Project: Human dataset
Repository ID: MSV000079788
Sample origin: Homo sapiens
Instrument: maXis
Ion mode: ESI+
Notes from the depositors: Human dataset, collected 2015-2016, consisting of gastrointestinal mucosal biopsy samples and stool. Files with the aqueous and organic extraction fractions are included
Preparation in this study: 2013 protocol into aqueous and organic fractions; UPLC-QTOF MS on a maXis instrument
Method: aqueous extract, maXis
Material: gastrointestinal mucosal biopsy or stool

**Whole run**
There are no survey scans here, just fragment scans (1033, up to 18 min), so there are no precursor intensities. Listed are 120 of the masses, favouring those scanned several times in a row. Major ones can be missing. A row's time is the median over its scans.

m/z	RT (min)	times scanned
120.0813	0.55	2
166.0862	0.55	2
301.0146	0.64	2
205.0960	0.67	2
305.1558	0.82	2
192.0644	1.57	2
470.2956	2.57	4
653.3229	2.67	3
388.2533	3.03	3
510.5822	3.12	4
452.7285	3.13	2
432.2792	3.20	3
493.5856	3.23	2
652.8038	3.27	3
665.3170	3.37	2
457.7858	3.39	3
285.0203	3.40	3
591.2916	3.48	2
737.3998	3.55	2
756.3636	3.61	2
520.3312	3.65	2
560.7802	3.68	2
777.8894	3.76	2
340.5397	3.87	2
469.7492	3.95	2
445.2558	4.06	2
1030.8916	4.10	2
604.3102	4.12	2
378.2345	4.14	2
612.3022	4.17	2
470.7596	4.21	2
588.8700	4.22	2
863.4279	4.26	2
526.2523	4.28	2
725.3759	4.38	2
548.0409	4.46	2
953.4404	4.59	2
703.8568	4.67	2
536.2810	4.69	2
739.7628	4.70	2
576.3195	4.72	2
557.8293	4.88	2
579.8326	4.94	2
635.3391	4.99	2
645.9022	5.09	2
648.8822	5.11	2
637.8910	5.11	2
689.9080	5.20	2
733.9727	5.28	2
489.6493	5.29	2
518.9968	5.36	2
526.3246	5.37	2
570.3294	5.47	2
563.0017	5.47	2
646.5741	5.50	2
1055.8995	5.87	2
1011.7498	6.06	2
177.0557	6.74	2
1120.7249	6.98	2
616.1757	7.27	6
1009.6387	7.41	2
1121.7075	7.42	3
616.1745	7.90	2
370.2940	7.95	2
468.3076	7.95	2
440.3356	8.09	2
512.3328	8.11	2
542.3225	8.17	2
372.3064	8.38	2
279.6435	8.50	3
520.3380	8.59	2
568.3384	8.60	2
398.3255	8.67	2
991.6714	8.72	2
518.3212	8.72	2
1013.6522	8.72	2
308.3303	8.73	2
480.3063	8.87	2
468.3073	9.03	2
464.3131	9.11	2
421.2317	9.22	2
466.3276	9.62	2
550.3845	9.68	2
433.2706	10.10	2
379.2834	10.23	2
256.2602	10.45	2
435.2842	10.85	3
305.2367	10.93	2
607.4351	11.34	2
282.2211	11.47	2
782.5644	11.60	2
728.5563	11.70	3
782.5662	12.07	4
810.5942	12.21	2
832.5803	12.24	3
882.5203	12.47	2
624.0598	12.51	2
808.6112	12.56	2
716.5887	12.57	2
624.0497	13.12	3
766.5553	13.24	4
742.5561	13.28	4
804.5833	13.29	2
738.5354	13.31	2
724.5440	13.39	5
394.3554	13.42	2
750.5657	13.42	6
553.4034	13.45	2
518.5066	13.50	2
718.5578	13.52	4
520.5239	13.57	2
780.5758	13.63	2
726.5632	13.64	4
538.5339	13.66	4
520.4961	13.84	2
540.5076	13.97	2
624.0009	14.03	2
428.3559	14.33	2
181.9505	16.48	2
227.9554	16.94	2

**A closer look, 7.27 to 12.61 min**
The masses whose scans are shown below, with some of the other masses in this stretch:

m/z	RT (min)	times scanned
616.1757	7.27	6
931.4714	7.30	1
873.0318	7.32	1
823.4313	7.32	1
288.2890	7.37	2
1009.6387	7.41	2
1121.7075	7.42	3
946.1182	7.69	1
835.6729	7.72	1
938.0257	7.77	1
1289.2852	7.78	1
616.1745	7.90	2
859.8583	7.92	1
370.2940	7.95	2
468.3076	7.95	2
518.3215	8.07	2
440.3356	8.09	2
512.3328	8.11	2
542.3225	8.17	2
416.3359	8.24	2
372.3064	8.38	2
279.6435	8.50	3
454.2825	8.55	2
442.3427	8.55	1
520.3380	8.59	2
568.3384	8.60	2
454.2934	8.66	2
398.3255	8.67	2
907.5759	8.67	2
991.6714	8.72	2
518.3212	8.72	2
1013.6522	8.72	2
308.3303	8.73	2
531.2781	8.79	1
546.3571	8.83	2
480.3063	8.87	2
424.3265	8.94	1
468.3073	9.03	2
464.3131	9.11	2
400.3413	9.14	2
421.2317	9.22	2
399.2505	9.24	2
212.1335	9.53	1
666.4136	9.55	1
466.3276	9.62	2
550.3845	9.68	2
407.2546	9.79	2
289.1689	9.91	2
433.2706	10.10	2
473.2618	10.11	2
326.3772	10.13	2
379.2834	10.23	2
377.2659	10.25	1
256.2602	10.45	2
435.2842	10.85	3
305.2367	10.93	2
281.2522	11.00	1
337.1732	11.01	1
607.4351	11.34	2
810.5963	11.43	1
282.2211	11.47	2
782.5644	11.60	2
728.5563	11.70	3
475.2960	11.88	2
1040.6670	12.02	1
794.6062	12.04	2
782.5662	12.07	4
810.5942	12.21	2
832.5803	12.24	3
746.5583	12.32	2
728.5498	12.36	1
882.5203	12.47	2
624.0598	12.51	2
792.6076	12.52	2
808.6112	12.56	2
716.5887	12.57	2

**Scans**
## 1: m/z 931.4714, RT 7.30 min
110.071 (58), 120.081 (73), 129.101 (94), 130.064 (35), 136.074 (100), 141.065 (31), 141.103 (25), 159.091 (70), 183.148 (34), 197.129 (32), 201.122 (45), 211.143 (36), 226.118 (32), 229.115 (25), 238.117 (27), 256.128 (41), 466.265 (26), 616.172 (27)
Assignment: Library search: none. Formula: undetermined.

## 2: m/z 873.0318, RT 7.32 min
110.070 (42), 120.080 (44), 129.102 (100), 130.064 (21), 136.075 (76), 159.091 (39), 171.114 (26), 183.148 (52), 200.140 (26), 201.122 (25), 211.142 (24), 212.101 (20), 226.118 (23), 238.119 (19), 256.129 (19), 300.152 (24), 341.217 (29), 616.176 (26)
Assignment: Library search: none. Formula: undetermined.

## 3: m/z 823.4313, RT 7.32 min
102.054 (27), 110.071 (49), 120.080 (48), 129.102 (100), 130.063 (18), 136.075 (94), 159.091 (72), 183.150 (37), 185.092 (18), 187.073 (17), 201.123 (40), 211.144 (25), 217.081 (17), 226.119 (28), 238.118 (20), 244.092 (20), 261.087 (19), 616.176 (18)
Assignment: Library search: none. Formula: undetermined. By mass alone: 102.054 C4H8NO2+.

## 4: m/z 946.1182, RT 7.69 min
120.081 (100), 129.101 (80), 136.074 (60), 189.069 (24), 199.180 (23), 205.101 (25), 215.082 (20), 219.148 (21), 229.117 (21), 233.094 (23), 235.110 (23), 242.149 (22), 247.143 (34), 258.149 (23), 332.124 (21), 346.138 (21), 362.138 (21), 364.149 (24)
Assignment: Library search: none. Formula: undetermined.

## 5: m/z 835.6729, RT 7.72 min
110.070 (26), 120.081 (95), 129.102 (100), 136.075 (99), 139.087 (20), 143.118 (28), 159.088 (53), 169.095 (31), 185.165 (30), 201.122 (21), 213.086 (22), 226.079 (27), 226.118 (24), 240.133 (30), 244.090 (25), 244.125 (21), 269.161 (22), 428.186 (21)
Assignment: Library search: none. Formula: undetermined. By mass alone: 139.087 C7H11N2O+.

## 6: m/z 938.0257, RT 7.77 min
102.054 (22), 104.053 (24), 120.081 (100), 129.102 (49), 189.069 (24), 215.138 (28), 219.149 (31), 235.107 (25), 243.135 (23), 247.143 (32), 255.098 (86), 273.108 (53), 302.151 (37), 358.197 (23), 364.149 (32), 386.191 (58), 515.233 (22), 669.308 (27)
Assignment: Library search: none. Formula: undetermined. By mass alone: 102.054 C4H8NO2+.

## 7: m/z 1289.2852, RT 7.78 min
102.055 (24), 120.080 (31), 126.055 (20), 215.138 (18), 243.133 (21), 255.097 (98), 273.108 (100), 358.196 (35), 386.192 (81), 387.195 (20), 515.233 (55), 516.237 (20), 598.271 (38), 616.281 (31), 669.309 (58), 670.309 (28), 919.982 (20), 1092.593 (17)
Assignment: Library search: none. Formula: undetermined. By mass alone: 102.055 C4H8NO2+.

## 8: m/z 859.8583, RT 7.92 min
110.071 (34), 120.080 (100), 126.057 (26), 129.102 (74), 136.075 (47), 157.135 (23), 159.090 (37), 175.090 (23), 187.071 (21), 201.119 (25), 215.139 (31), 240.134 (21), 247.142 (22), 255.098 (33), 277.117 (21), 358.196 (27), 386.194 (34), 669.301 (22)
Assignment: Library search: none. Formula: undetermined.

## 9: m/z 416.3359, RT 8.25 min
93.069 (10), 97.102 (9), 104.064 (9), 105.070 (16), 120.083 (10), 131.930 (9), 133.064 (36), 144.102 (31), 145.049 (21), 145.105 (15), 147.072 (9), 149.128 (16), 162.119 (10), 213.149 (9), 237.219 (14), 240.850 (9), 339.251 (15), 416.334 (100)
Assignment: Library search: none. Formula: undetermined. By mass alone: 105.070 C8H9+, 97.102 C7H13+, 93.069 C7H9+.

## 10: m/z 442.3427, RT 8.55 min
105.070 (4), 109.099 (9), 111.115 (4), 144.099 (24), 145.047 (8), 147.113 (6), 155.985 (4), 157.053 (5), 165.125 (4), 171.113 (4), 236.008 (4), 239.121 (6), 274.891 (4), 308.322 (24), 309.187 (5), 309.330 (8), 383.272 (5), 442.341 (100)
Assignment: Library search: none. Formula: undetermined. Precursor loses C3H9N to 383.272. By mass alone: 105.070 C8H9+.

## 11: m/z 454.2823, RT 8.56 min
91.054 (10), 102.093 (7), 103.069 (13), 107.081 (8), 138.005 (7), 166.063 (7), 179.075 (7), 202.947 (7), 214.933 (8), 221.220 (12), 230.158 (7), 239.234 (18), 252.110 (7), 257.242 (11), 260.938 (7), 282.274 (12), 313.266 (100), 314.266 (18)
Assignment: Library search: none. Formula: undetermined. Precursor loses C2H8NO4P to 313.266. By mass alone: 91.054 C7H7+.

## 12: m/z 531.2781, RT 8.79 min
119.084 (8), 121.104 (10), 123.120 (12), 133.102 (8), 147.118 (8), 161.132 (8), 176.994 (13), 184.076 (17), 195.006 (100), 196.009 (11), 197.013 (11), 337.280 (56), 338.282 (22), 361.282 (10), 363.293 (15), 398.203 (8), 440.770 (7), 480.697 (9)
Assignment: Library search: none. Formula: undetermined. By mass alone: 161.132 C12H17+, 133.102 C10H13+.

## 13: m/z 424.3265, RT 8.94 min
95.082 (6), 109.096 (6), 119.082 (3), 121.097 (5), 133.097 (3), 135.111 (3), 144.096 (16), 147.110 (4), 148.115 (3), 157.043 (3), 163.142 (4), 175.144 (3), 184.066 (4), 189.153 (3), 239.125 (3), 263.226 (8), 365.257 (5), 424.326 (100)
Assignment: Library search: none. Formula: undetermined. By mass alone: 163.142 C7H19N2O2+, 135.111 C5H15N2O2+.

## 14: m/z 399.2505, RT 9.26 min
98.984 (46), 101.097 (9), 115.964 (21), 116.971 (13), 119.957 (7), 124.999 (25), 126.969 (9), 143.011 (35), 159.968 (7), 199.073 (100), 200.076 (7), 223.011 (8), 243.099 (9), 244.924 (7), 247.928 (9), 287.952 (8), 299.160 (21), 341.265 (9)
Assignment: [M+H]+ of C18H39O7P; best candidate, uncertain: Tri(butoxyethyl)phosphate, CCCCOCCOP(=O)(OCCOCCCC)OCCOCCCC. Confidence 0.58.
Peak formulas, by exact mass: 98.984: H4O4P+ | 124.999: C2H6O4P+ | 143.011: C2H8O5P+ | 199.073: C6H16O5P+ | 243.099: C8H20O6P+ | 299.160: C12H28O6P+
Ranked candidates for C18H39O7P [M+H]+: Tri(butoxyethyl)phosphate, CCCCOCCOP(=O)(OCCOCCCC)OCCOCCCC 0.68 | tris[1-(2-methylpropoxy)ethyl] phosphate, CC(C)COC(C)OP(=O)(OC(C)OCC(C)C)OC(C)OCC(C)C 0.15 | something else 0.17

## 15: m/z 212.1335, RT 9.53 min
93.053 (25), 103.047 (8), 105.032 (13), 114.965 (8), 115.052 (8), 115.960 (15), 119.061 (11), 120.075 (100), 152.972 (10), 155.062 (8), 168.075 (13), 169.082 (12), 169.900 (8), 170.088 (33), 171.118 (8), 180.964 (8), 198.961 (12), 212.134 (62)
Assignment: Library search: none. Formula: undetermined.

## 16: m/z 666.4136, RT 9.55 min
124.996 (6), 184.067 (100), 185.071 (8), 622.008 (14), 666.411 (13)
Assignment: Ion formula probably C36H61NO8P+. Some main peaks are unassigned, so the spectrum may be mixed.

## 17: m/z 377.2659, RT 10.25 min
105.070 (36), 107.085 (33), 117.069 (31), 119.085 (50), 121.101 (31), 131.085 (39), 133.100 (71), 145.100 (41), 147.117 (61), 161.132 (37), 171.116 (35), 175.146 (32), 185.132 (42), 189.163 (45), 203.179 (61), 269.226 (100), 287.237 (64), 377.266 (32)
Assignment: A weak lead: MG 18:2, C21H38O4, [M+Na]+. This ion alone may not settle the call. Confidence 0.66.
Peak formulas, by exact mass: 105.070: C8H9+ | 107.085: C8H11+ | 117.069: C9H9+ | 119.085: C9H11+ | 121.101: C9H13+ | 131.085: C10H11+ | 133.100: C10H13+ | 145.100: C11H13+ | 147.117: C11H15+ | 161.132: C12H17+ | 171.116: C13H15+ | 185.132: C14H17+ | 189.163: C14H21+ | 203.179: C15H23+ | 269.226: C20H29+ | 287.237: C20H31O+ | 377.266: precursor

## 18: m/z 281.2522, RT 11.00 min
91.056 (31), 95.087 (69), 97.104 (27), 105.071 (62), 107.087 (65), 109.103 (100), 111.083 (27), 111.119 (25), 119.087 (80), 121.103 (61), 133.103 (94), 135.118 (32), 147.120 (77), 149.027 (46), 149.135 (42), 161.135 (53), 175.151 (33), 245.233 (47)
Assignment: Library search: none. Formula: undetermined.

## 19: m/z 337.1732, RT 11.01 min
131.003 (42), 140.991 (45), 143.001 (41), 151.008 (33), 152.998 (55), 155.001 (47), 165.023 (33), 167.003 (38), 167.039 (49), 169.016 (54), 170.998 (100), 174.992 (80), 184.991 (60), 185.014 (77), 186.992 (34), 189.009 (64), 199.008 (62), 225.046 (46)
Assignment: Likely calcium adduct ion: CaC12H31N3O3S+. Confidence 0.63.

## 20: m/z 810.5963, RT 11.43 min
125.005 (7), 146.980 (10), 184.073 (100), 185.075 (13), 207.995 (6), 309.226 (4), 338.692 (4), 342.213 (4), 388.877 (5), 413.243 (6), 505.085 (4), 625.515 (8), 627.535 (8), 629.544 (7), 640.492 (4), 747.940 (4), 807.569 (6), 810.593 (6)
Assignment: Ion C46H85NO8P+, likely [M+H]+ of C46H84NO8P; structure open. Confidence 0.93. Likely class: Glycerophospholipids.
Peak formulas, by exact mass: 184.073: C5H15NO4P+ | 627.535: C41H71O4+ | 640.492: C33H71NO8P+ | 810.593: precursor

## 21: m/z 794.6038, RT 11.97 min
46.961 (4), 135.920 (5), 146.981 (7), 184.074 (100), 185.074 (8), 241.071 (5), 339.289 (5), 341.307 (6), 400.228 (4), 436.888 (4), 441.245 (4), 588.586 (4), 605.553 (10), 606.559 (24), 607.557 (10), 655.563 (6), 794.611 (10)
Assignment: Ion C46H85NO7P+, likely [M+H]+ of C46H84NO7P; structure open. Confidence 0.76.
Peak formulas, by exact mass: 339.289: C21H39O3+ | 655.563: C43H75O4+ | 794.611: precursor

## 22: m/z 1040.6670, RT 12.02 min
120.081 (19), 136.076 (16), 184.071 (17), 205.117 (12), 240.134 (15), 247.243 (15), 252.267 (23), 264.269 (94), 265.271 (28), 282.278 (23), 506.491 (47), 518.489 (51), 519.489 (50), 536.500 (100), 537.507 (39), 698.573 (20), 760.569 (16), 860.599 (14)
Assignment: Ion formula probably C52H98NO19+. Confidence 0.59.
Peak formulas, by exact mass: 136.076: C8H10NO+ | 247.243: C18H31+ | 252.267: C17H34N+ | 264.269: C18H34N+ | 282.278: C18H36NO+ | 506.491: C33H64NO2+ | 518.489: C34H64NO2+ | 519.489: C38H63+
Ranked candidates for C52H97NO19 [M+H]+: iGb3Cer t18:0/16:1, CCCCCCC=CCCCCCCCC(=O)NC(COC1OC(CO)C(OC2OC(CO)C(O)C(OC3OC(CO)C(O)C(O)C3O)C2O)C(O)C1O)C(O)C(O)CCCCCCCCCCCCCC 0.17 | Gb3Cer t18:0/16:1, CCCCCCCCCC=CCCCCC(=O)NC(COC1OC(CO)C(OC2OC(CO)C(OC3OC(CO)C(O)C(O)C3O)C(O)C2O)C(O)C1O)C(O)C(O)CCCCCCCCCCCCCC 0.13 | something else 0.70

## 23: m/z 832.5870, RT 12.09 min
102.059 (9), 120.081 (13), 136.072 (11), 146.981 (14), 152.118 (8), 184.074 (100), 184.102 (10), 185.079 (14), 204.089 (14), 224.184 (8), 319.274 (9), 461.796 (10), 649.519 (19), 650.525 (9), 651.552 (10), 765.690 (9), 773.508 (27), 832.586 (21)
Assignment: Ion formula probably C48H83NO8P+. Confidence 0.56.
Peak formulas, by exact mass: 773.508: C45H74O8P+ | 832.586: precursor

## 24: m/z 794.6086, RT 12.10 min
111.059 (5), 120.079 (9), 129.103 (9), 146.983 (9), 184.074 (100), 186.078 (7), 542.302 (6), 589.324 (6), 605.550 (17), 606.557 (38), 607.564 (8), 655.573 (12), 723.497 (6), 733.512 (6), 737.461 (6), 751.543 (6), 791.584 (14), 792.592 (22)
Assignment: A weak lead: PC O-38:5, C46H84NO7P, [M+H]+. Confidence 0.56.
Peak formulas, by exact mass: 146.983: C4H4O4P+ | 605.550: C39H73O4+ | 607.564: C39H75O4+

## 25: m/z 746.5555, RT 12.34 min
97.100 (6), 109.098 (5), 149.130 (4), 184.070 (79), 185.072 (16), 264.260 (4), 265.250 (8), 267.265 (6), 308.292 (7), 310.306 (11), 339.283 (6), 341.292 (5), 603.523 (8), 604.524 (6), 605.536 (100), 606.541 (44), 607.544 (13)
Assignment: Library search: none. Formula: undetermined. Precursor loses C2H8NO4P to 605.536. By mass alone: 97.100 C7H13+.

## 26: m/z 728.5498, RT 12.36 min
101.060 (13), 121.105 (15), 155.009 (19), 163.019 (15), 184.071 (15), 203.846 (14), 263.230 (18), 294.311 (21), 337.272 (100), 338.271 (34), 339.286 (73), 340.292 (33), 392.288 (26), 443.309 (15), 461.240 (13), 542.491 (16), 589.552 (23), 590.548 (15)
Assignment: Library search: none. Formula: undetermined. By mass alone: 101.060 C5H9O2+.

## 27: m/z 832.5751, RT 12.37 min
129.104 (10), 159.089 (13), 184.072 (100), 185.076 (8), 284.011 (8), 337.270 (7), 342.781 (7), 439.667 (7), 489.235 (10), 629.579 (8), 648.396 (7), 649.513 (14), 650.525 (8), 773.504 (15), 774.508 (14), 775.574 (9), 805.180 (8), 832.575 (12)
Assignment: A weak lead: PC 40:7, C48H82NO8P, [M+H]+. This scan alone may not settle the call. Confidence 0.59.
Peak formulas, by exact mass: 184.072: C5H15NO4P+ | 337.270: C21H37O3+ | 648.396: C36H59NO7P+ | 773.504: C45H74O8P+ | 774.508: C44H73NO8P+ | 832.575: precursor

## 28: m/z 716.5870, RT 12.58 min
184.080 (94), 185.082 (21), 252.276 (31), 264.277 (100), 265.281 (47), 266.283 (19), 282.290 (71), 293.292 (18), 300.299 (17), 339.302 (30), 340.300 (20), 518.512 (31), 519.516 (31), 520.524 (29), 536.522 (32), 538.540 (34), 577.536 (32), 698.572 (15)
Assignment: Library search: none. Formula: undetermined. Precursor loses H2O to 698.572, C6H12O6 to 536.522.

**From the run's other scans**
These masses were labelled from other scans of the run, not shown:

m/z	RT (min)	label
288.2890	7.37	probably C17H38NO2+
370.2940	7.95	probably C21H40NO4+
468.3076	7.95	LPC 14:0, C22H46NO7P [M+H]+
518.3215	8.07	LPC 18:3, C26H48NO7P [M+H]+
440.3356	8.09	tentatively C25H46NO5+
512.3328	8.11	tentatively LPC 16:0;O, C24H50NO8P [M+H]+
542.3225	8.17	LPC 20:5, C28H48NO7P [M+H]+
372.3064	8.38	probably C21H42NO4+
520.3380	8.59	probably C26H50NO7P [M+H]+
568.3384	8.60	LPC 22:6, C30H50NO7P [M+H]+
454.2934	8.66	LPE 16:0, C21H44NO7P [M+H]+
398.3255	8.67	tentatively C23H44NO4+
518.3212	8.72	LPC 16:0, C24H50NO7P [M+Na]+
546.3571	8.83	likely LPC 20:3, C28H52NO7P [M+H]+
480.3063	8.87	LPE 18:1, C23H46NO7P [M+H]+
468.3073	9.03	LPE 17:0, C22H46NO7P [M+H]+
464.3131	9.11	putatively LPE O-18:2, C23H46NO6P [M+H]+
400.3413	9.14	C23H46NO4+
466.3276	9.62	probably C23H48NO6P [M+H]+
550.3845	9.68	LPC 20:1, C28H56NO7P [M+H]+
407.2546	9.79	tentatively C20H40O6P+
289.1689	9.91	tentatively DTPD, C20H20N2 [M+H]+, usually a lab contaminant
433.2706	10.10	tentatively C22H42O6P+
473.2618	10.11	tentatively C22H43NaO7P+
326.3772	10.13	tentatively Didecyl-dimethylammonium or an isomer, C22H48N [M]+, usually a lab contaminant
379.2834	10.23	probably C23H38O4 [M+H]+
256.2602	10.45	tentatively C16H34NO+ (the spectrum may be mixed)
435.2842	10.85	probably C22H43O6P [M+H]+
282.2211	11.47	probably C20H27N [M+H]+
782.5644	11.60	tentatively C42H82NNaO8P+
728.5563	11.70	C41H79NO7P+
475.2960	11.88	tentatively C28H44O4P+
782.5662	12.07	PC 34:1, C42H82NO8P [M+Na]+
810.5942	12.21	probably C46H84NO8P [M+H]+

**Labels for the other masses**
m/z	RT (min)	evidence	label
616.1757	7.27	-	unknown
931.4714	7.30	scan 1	unknown
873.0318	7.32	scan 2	unknown
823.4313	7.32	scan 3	unknown
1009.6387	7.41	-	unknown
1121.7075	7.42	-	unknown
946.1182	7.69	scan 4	unknown
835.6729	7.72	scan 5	unknown
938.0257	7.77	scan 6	unknown
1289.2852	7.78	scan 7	unknown
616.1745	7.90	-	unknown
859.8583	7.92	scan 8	unknown
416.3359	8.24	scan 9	unknown
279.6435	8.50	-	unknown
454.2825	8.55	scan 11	unknown
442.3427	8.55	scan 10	unknown
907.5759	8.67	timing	probably [2M+H]+ of the molecule that gives 454.2934 (LPE 16:0)
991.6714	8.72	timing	probably [2M+H]+ of the molecule that gives 518.3212 (LPC 16:0)
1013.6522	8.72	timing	probably [2M+Na]+ of the molecule that gives 518.3212 (LPC 16:0)
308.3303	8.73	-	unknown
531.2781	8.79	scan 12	unknown
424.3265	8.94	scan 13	unknown
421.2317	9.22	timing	probably [M+Na]+ of the molecule that gives 399.2505 (tentatively Tri(butoxyethyl)phosphate), usually a lab contaminant
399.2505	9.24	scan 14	tentatively Tri(butoxyethyl)phosphate, C18H39O7P [M+H]+, usually a lab contaminant
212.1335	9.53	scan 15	unknown
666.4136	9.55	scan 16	tentatively C36H61NO8P+ (the spectrum may be mixed)
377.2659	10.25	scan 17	tentatively MG 18:2, C21H38O4 [M+Na]+
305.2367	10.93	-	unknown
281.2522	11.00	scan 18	unknown
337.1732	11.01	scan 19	probably a calcium adduct ion
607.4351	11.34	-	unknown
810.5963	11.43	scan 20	probably C46H84NO8P [M+H]+
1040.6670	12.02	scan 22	tentatively C52H98NO19+
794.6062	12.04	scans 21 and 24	tentatively PC O-38:5, C46H84NO7P [M+H]+
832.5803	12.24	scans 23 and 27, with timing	tentatively PC 40:7, C48H82NO8P [M+H]+, though it may just be [M+Na]+ of the molecule that gives 810.5942 (C46H84NO8P)
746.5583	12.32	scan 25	unknown
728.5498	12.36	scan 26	unknown
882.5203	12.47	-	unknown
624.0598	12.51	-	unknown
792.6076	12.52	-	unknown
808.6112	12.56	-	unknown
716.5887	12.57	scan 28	unknown

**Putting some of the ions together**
- At 8.66 min, 2 masses probably come from one molecule, LPE 16:0 (C21H44NO7P): 454.2934 [M+H]+ and 907.5759 [2M+H]+.
- At 8.72 min, 3 masses probably come from one molecule, LPC 16:0 (C24H50NO7P): 518.3212 [M+Na]+, 991.6714 [2M+H]+ and 1013.6522 [2M+Na]+.
- At 9.24 min, 2 masses probably come from one molecule, tentatively Tri(butoxyethyl)phosphate (C18H39O7P), usually a lab contaminant: 399.2505 [M+H]+ and 421.2317 [M+Na]+.